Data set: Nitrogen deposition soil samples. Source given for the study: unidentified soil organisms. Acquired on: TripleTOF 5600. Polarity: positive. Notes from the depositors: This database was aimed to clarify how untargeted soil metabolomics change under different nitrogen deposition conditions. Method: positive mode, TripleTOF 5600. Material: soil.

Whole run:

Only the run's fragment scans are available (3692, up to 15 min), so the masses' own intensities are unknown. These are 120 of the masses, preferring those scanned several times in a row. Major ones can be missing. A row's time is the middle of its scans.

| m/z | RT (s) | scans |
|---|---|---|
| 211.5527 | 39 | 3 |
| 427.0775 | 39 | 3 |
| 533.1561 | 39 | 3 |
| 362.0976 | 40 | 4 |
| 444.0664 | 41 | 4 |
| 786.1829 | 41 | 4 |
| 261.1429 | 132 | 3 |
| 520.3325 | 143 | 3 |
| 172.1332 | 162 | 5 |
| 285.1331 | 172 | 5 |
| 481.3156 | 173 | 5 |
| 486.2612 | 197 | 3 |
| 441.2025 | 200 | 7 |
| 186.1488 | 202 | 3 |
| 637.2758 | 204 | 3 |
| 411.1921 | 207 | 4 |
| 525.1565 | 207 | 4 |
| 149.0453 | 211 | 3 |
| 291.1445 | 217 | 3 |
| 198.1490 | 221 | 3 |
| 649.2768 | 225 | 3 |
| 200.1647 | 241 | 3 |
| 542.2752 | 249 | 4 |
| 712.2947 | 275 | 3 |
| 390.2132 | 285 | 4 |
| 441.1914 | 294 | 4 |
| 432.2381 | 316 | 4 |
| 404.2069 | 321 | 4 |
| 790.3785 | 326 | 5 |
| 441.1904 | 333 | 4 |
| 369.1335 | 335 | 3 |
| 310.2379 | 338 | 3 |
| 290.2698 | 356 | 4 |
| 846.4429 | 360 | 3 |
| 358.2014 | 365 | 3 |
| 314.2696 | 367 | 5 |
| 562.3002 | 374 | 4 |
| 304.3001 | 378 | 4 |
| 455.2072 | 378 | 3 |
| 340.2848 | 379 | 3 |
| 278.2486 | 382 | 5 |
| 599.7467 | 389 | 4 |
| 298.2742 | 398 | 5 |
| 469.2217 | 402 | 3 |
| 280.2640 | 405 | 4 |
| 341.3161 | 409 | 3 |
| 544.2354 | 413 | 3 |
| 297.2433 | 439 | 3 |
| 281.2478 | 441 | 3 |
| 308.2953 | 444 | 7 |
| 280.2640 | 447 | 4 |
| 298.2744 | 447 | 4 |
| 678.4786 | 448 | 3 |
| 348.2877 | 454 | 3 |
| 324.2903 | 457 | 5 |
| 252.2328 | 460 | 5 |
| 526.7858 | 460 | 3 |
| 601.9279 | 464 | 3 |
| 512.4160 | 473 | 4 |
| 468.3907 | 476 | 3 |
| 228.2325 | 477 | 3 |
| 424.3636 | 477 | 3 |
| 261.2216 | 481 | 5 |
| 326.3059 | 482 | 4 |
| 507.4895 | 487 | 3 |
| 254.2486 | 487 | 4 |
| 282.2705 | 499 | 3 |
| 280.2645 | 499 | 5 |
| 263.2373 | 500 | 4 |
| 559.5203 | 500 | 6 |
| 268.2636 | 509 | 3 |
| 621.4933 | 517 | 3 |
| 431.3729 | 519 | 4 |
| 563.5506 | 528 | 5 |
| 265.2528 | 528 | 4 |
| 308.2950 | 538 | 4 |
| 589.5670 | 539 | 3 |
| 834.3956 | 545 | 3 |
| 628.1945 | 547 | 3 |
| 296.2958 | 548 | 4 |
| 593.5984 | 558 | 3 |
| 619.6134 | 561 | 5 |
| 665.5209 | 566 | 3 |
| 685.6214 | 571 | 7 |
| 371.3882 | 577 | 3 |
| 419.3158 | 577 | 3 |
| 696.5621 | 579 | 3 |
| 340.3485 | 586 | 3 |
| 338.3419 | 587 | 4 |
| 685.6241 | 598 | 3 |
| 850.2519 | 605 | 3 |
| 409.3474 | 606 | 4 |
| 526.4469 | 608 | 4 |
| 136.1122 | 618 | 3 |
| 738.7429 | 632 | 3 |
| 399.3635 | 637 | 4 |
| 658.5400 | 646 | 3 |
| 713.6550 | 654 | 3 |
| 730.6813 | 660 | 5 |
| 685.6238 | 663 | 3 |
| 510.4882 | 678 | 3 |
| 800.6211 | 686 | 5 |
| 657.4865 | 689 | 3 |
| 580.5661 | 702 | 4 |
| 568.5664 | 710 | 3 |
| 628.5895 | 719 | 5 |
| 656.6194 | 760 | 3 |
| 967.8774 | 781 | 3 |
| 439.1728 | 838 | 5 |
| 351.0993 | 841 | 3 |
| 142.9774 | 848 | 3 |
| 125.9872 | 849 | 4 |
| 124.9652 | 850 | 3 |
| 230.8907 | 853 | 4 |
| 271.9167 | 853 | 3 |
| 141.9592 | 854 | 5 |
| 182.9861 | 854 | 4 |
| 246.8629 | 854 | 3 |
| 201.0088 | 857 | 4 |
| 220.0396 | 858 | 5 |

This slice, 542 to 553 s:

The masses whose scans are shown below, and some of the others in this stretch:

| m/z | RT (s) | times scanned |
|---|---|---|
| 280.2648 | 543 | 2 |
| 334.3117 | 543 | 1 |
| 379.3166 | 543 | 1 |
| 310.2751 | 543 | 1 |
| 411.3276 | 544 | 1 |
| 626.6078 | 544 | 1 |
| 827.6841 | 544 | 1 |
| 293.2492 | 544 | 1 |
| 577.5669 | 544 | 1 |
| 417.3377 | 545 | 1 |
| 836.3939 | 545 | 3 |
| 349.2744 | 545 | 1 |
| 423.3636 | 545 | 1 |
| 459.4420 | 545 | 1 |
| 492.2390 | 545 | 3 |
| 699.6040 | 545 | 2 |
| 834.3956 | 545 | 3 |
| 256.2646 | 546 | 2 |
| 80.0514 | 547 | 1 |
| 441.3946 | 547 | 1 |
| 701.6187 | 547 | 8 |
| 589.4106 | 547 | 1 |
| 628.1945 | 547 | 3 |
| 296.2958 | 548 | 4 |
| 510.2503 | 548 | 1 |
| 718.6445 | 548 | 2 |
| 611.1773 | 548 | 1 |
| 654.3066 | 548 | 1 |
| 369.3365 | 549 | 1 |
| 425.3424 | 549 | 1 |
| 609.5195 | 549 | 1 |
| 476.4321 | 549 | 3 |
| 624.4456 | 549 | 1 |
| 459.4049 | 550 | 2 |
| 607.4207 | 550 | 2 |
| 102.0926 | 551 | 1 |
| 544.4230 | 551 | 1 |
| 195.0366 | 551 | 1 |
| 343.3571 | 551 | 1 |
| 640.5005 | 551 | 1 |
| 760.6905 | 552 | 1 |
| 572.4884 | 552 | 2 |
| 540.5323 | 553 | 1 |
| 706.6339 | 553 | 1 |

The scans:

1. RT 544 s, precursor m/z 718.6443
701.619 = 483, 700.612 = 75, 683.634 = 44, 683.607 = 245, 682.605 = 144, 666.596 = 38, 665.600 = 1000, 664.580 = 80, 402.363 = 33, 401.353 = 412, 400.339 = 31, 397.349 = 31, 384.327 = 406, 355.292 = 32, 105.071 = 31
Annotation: Tentative composition C44H84N3O4+.
Annotated peaks: m/z 401.353 C26H45N2O+ | m/z 665.600 C44H77N2O2+ (2 H2O + NH3 lost) | m/z 683.607 C44H79N2O3+ (H2O + NH3 lost) | m/z 701.619 C44H81N2O4+ (NH3 lost)

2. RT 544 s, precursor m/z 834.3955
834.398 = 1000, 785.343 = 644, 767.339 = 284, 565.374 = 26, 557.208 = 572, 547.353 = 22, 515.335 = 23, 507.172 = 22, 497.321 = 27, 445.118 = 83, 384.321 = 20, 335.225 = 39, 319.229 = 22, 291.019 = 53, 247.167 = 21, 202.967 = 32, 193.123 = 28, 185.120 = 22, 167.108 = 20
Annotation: Tentative composition C41H66Cl2NO12+.
Annotated peaks: m/z 193.123 C12H17O2+ | m/z 291.019 C12H13Cl2O4+ | m/z 557.208 C28H39Cl2O7+ | m/z 767.339 C40H57Cl2O10+ | m/z 785.343 C40H59Cl2O11+ | m/z 834.398 precursor
Ranked candidates for C41H62Cl2O12 [M+NH4]+: COC1CC(CC2OC(C(C)C(=O)O)C(C)CC2C)OC2(OC(C)(C3CCC(C)(C(O)C(OC)C(C)OC(=O)c4c(C)c(Cl)cc(Cl)c4O)O3)CC2C)C1C, p=0.20 | not listed, p=0.80

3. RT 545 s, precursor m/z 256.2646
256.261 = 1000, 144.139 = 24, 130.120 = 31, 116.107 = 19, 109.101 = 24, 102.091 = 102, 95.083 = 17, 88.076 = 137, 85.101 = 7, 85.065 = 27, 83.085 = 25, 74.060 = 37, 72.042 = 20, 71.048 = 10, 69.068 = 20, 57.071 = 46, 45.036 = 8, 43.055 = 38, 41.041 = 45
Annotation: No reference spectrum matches. Tentative formulas, best first: C16H34NO+, score 0.75. If right, neutral C16H33NO, [M+H]+. Assuming C16H34NO+: peaks explained: 144.139 C8H18NO+, 116.107 C6H14NO+, 109.101 C8H13+, 102.091 C5H12NO+, 88.076 C4H10NO+, 85.101 C6H13+, 85.065 C5H9O+, 83.085 C6H11+, 74.060 C3H8NO+, 71.048 C4H7O+, 57.071 C4H9+, 43.055 C3H7+.

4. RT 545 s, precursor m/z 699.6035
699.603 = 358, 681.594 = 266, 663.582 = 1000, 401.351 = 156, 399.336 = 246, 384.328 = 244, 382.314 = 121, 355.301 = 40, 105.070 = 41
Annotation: Tentative composition C44H79N2O4+. This ion alone may not settle the call.
Annotated peaks: m/z 105.070 C8H9+ | m/z 355.301 C25H39O+ | m/z 382.314 C26H40NO+ | m/z 384.328 C26H42NO+ | m/z 399.336 C26H43N2O+ | m/z 663.582 C44H75N2O2+ (2 H2O lost) | m/z 681.594 C44H77N2O3+ (H2O lost) | m/z 699.603 precursor

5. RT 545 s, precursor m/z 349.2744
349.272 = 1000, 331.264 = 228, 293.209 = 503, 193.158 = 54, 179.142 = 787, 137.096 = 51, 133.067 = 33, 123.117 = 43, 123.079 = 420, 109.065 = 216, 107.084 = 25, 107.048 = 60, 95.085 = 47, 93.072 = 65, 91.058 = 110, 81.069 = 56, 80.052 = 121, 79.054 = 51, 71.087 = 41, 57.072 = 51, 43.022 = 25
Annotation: Tentative composition C22H37O3+.
Annotated peaks: m/z 71.087 C5H11+ | m/z 79.054 C6H7+ | m/z 95.085 C7H11+ | m/z 107.048 C7H7O+ | m/z 109.065 C7H9O+ | m/z 123.079 C8H11O+ | m/z 123.117 C9H15+ | m/z 133.067 C9H9O+ | m/z 137.096 C9H13O+ | m/z 179.142 C12H19O+ (C10H18O2 lost) | m/z 193.158 C13H21O+ (C9H16O2 lost) | m/z 331.264 C22H35O2+ (H2O lost) | m/z 349.272 precursor
Ranked candidates for C22H36O3 [M+H]+: CCCC=Cc1oc(CCCCCCCCCCC(=O)O)c(C)c1C, p=0.09 | 12,15-Epoxy-13,14-dimethyleicosa-10,12,14-trienoic acid, CCCCCc1oc(C=CCCCCCCCCC(=O)O)c(C)c1C, p=0.07 | not listed, p=0.84

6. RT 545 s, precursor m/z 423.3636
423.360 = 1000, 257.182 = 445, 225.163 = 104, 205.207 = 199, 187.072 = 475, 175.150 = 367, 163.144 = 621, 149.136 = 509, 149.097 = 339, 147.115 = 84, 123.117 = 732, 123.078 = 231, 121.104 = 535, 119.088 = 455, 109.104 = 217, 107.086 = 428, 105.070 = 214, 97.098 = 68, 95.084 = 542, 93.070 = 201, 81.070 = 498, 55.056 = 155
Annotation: Tentative composition C30H47O+. A better scan would help confirm this.

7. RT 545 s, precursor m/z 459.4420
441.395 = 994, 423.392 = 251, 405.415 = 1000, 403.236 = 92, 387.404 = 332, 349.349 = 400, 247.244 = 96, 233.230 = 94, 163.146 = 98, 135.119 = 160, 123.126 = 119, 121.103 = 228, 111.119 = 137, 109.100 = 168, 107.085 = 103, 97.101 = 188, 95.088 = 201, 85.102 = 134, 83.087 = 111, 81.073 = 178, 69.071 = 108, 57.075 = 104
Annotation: Composition C28H59O4+; not identified further. A better scan would help confirm this. Much of the strong signal is not assigned to this ion.

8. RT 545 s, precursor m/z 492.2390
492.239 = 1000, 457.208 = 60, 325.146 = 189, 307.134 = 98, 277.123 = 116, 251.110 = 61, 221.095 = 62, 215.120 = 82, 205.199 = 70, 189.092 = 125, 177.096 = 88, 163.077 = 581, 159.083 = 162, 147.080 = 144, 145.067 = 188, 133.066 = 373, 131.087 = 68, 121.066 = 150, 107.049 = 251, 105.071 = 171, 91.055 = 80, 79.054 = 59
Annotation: Likely formula C29H30O6 ([M+NH4]+, ion C29H34NO6+).
Annotated peaks: m/z 79.054 C6H7+ | m/z 91.055 C7H7+ | m/z 105.071 C8H9+ | m/z 107.049 C7H7O+ | m/z 121.066 C8H9O+ | m/z 131.087 C10H11+ | m/z 133.066 C9H9O+ | m/z 145.067 C10H9O+ | m/z 147.080 C10H11O+ | m/z 163.077 C10H11O2+ | m/z 189.092 C12H13O2+ | m/z 277.123 C19H17O2+ | m/z 307.134 C20H19O3+ (C9H15NO3 lost) | m/z 325.146 C20H21O4+ (C9H13NO2 lost) | m/z 492.239 precursor
Ranked candidates for C29H30O6 [M+NH4]+: CC(c1ccc(OCC2CO2)cc1)(c1ccc(OCC2CO2)cc1)c1ccc(OCC2CO2)cc1, p=0.12 | c1cc(OCC2CO2)ccc1Cc1ccc(OCC2CO2)c(Cc2ccc(OCC3CO3)cc2)c1, p=0.05 | not listed, p=0.83

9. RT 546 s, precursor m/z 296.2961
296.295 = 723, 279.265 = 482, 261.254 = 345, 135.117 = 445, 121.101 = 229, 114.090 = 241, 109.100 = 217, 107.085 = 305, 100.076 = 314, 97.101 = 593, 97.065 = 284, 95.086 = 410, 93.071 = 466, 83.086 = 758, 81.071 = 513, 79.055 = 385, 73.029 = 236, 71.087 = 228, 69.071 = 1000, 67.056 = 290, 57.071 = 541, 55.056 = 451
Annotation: Composition C19H38NO+; not identified further. Class: Fatty Acyls.
Annotated peaks: m/z 57.071 C4H9+ | m/z 69.071 C5H9+ | m/z 71.087 C5H11+ | m/z 79.055 C6H7+ | m/z 81.071 C6H9+ | m/z 83.086 C6H11+ | m/z 93.071 C7H9+ | m/z 95.086 C7H11+ | m/z 97.065 C6H9O+ (C13H29N lost) | m/z 97.101 C7H13+ (C12H25NO lost) | m/z 100.076 C5H10NO+ (C14H28 lost) | m/z 107.085 C8H11+ | m/z 121.101 C9H13+ | m/z 135.117 C10H15+ | m/z 296.295 precursor

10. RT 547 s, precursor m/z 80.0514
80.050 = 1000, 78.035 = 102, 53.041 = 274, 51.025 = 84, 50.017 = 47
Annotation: Composition C5H6N+; not identified further.

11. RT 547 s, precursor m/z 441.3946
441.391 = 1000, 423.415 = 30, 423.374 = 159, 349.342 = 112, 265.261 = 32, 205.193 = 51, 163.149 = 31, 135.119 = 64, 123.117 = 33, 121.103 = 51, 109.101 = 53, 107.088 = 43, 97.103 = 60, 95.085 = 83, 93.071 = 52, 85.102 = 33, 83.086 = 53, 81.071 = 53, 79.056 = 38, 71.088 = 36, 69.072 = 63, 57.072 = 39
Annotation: Composition C27H53O4+; not identified further. This ion alone may not settle the call.

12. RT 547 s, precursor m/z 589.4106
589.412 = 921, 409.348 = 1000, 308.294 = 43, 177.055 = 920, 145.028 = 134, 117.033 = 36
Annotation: Composition C35H57O7+; not identified further. This ion alone may not settle the call.
Annotated peaks: m/z 145.028 C9H5O2+ | m/z 177.055 C10H9O3+ | m/z 409.348 C29H45O+ (C6H12O6 lost) | m/z 589.412 precursor

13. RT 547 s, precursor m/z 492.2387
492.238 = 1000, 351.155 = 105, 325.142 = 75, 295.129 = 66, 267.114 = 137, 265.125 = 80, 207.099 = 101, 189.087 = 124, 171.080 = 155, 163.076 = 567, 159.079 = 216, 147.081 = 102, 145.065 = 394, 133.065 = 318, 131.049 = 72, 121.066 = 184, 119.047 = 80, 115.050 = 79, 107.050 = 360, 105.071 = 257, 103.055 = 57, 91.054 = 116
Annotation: Composition C29H34NO6+; not identified further.
Annotated peaks: m/z 91.054 C7H7+ | m/z 103.055 C8H7+ | m/z 105.071 C8H9+ | m/z 107.050 C7H7O+ | m/z 121.066 C8H9O+ | m/z 131.049 C9H7O+ | m/z 133.065 C9H9O+ | m/z 145.065 C10H9O+ | m/z 147.081 C10H11O+ | m/z 163.076 C10H11O2+ | m/z 171.080 C12H11O+ | m/z 265.125 C18H17O2+ | m/z 325.142 C20H21O4+ (C9H13NO2 lost) | m/z 492.238 precursor

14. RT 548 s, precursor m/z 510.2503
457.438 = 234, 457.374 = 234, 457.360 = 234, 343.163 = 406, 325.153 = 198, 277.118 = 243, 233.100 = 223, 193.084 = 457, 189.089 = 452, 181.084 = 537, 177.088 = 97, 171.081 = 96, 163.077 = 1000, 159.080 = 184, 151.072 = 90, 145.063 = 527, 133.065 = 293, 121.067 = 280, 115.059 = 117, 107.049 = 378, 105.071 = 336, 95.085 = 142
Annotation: Tentative composition C29H36NO7+. This ion alone may not settle the call.
Annotated peaks: m/z 95.085 C7H11+ | m/z 105.071 C8H9+ | m/z 107.049 C7H7O+ | m/z 121.067 C8H9O+ | m/z 133.065 C9H9O+ | m/z 159.080 C11H11O+ | m/z 163.077 C10H11O2+ | m/z 171.081 C12H11O+

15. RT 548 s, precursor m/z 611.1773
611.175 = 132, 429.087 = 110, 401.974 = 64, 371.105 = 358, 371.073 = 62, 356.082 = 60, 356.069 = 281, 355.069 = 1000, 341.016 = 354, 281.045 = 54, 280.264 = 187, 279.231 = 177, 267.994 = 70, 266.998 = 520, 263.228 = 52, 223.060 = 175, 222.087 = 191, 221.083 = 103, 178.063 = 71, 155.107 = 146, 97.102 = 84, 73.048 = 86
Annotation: Likely siloxane background ion.

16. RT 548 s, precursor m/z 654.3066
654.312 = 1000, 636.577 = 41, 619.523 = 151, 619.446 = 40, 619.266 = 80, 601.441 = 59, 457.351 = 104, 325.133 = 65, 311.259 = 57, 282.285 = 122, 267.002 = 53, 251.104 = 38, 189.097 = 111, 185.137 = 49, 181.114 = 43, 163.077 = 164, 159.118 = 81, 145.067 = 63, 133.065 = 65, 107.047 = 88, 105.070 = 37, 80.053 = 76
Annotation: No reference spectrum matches. Formula: undetermined. By mass alone: 159.118 C12H15+, 105.070 C8H9+.

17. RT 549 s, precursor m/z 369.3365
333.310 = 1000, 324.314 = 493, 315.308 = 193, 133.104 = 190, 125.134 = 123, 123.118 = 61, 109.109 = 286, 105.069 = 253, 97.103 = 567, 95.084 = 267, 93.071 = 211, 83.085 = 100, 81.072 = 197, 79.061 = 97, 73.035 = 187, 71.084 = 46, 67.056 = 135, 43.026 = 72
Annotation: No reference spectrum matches. Formula: undetermined. Neutral losses: CH3NO to 324.314, 3 H2O to 315.308. By mass alone: 125.134 C9H17+, 123.118 C9H15+, 93.071 C7H9+, 83.085 C6H11+, 67.056 C5H7+.

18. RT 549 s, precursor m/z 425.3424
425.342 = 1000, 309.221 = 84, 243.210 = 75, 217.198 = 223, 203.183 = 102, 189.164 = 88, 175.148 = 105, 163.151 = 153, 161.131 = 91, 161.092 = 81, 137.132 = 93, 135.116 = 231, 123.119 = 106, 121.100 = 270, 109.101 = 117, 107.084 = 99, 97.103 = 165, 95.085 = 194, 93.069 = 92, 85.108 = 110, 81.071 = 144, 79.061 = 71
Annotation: Composition C29H45O2+; not identified further.
Annotated peaks: m/z 81.071 C6H9+ | m/z 93.069 C7H9+ | m/z 95.085 C7H11+ | m/z 97.103 C7H13+ | m/z 109.101 C8H13+ | m/z 121.100 C9H13+ | m/z 135.116 C10H15+ | m/z 137.132 C10H17+ | m/z 175.148 C13H19+ | m/z 189.164 C14H21+ | m/z 217.198 C16H25+ | m/z 243.210 C18H27+ (C11H18O2 lost) | m/z 309.221 C22H29O+ (C7H16O lost) | m/z 425.342 precursor

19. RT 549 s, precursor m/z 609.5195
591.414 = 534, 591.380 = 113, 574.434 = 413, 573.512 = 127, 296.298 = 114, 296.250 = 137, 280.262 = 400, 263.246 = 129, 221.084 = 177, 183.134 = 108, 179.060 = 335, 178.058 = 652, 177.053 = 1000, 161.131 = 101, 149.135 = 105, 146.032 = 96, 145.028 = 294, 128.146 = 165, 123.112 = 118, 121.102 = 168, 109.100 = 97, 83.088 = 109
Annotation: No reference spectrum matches. Formula: undetermined. By mass alone: 121.102 C9H13+.

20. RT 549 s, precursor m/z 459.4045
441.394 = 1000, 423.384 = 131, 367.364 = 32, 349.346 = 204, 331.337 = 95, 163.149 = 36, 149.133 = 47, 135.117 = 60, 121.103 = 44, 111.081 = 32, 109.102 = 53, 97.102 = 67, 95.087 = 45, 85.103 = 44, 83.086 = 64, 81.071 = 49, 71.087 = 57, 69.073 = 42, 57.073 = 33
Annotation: Probably MG 24:0;O, C27H54O5, as [M+H]+.
Annotated peaks: m/z 71.087 C5H11+ | m/z 81.071 C6H9+ | m/z 83.086 C6H11+ | m/z 85.103 C6H13+ | m/z 95.087 C7H11+ | m/z 97.102 C7H13+ | m/z 109.102 C8H13+ | m/z 121.103 C9H13+ | m/z 135.117 C10H15+ | m/z 149.133 C11H17+ | m/z 331.337 C24H43+ | m/z 349.346 C24H45O+ | m/z 423.384 C27H51O3+ (2 H2O lost) | m/z 441.394 C27H53O4+ (H2O lost)

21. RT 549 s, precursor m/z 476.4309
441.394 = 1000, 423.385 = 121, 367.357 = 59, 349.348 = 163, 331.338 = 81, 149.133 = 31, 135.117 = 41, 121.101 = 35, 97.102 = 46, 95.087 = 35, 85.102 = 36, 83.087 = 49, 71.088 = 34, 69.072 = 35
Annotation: Elutes with scan 20, and the two masses fit one molecule, C27H54O5, as [M+H]+ there and [M+NH4]+ here. Probably MG 24:0;O, C27H54O5, as [M+NH4]+.
Annotated peaks: m/z 83.087 C6H11+ | m/z 97.102 C7H13+ | m/z 135.117 C10H15+ | m/z 331.338 C24H43+ | m/z 349.348 C24H45O+ | m/z 367.357 C24H47O2+ | m/z 423.385 C27H51O3+ (2 H2O + NH3 lost) | m/z 441.394 C27H53O4+ (H2O + NH3 lost)

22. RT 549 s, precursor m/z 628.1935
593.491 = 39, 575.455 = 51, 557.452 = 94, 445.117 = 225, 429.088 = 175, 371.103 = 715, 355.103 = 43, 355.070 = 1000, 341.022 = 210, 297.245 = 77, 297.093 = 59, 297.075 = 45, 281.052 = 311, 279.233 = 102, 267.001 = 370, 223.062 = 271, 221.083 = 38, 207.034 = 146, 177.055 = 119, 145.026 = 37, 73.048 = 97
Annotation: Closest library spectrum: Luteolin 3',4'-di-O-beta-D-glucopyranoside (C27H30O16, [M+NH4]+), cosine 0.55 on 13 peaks; too weak to name it. Formula: undetermined.

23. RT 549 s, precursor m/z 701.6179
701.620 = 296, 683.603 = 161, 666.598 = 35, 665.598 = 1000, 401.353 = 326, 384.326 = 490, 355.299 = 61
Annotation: Tentatively CCCCCCC(O)CCCCCCCCCCC(=O)NCc1cccc(CNC(=O)CCCCCCCCCCC(O)CCCCCC)c1 or a related isomer (C44H80N2O4, [M+H]+). Class: Fatty Acyls.
Annotated peaks: m/z 384.326 C26H42NO+ | m/z 401.353 C26H45N2O+ | m/z 665.598 C44H77N2O2+ (2 H2O lost) | m/z 701.620 precursor

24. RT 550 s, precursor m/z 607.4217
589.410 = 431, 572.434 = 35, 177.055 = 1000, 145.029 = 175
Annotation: Likely formula C35H58O8 ([M+H]+, ion C35H59O8+). Class: Cinnamic acids and derivatives.
Annotated peaks: m/z 145.029 C9H5O2+ | m/z 177.055 C10H9O3+ | m/z 589.410 C35H57O7+ (H2O lost)
Ranked candidates for C35H58O8 [M+H]+: COc1cc(C=CC(=O)OCC(O)COC(=O)CCCCCCCCCCCCCCCCCCCCCO)ccc1O (in silico), p=0.13 | COc1cc(C=CC(=O)OCCCCCCCCCCCCCCCCCCCCCC(=O)OCC(O)CO)ccc1O (in silico), p=0.09 | not listed, p=0.78

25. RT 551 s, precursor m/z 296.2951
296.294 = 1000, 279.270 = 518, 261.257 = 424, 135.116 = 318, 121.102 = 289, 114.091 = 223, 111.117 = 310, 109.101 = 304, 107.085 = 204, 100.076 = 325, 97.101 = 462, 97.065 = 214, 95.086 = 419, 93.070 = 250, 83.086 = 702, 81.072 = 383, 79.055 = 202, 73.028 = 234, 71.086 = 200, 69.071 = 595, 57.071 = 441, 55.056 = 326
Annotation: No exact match. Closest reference: FA 18:1 amide ([M+H]+ 282.2791), shifted by +14.0157 (+CH2). So [M+H]+ of C19H37NO. Reads as one more CH2 (methylated form or homolog).
Annotated peaks: m/z 57.071 C4H9+ | m/z 69.071 C5H9+ | m/z 71.086 C5H11+ | m/z 79.055 C6H7+ | m/z 81.072 C6H9+ | m/z 83.086 C6H11+ | m/z 93.070 C7H9+ | m/z 95.086 C7H11+ | m/z 97.065 C6H9O+ (C13H29N lost) | m/z 97.101 C7H13+ (C12H25NO lost) | m/z 100.076 C5H10NO+ (C14H28 lost) | m/z 107.085 C8H11+ | m/z 109.101 C8H13+ (C11H25NO lost) | m/z 111.117 C8H15+ (C11H23NO lost) | m/z 114.091 C6H12NO+ (C13H26 lost) | m/z 121.102 C9H13+ | m/z 135.116 C10H15+ | m/z 261.257 C19H33+ (H2O + NH3 lost) | m/z 279.270 C19H35O+ (NH3 lost) | m/z 296.294 precursor

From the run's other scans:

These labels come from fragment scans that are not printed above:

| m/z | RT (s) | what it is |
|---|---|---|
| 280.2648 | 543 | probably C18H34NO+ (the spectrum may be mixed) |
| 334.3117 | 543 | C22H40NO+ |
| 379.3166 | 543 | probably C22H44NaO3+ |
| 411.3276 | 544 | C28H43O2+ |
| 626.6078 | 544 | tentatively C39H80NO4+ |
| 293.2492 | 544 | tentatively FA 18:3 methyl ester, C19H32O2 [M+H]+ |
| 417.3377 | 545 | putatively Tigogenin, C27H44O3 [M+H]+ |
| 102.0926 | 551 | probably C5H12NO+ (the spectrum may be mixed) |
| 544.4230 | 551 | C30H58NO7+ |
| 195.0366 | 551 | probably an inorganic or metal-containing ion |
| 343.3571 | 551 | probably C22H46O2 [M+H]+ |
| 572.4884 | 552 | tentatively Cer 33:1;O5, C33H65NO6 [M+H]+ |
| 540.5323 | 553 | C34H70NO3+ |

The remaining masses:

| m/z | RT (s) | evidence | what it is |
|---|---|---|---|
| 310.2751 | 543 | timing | probably [M+NH4]+ of the molecule that gives 293.2492 (tentatively FA 18:3 methyl ester) |
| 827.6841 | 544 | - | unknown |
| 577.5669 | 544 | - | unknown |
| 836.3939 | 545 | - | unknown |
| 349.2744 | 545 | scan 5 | tentatively C22H37O3+ |
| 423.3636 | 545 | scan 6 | tentatively C30H47O+ |
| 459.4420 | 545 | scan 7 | probably C28H59O4+ (the spectrum may be mixed) |
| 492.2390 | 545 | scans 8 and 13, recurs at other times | probably C29H30O6 [M+NH4]+ (perhaps background, or a peak's tail) |
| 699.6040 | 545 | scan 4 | tentatively C44H79N2O4+ |
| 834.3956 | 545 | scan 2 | tentatively C41H66Cl2NO12+ |
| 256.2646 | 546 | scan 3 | unknown |
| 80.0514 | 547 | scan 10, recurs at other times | probably C5H6N+ (perhaps background, or a peak's tail) |
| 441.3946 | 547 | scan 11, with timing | probably [M+H-H2O]+ of the molecule that gives 459.4049 (likely MG 24:0;O) |
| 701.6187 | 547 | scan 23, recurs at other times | tentatively CCCCCCC(O)CCCCCCCCCCC(=O)NCc1cccc(CNC(=O)CCCCCCCCCCC(O)CCCCCC)c1 or an isomer, C44H80N2O4 [M+H]+, usually a lab contaminant (perhaps background, or a peak's tail) |
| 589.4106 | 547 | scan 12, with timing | probably [M+H-H2O]+ of the molecule that gives 607.4207 (C35H58O8) |
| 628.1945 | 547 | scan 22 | unknown |
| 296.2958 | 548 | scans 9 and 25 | probably C19H37NO [M+H]+ |
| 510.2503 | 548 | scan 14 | tentatively C29H36NO7+ |
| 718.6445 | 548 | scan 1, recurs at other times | tentatively C44H84N3O4+ (perhaps background, or a peak's tail) |
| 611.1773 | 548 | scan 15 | probably a siloxane background ion |
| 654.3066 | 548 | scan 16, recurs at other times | unknown (perhaps background, or a peak's tail) |
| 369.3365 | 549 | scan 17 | unknown |
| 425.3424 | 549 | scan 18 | C29H45O2+ |
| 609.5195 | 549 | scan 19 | unknown |
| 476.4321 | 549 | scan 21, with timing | probably [M+NH4]+ of the molecule that gives 459.4049 (likely MG 24:0;O) |
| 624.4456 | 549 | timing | probably [M+NH4]+ of the molecule that gives 607.4207 (C35H58O8) |
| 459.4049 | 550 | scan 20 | likely MG 24:0;O, C27H54O5 [M+H]+ |
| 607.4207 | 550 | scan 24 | probably C35H58O8 [M+H]+ |
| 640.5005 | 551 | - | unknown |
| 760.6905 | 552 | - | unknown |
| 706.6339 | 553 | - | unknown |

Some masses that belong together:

- At 544 s, 2 masses probably come from one molecule, tentatively FA 18:3 methyl ester (C19H32O2): 293.2492 [M+H]+ and 310.2751 [M+NH4]+.
- At 550 s, 3 masses probably come from one molecule, likely MG 24:0;O (C27H54O5): 459.4049 [M+H]+, 476.4321 [M+NH4]+ and 441.3946 [M+H-H2O]+.
- At 550 s, 3 masses probably come from one molecule, C35H58O8: 607.4207 [M+H]+, 624.4456 [M+NH4]+ and 589.4106 [M+H-H2O]+.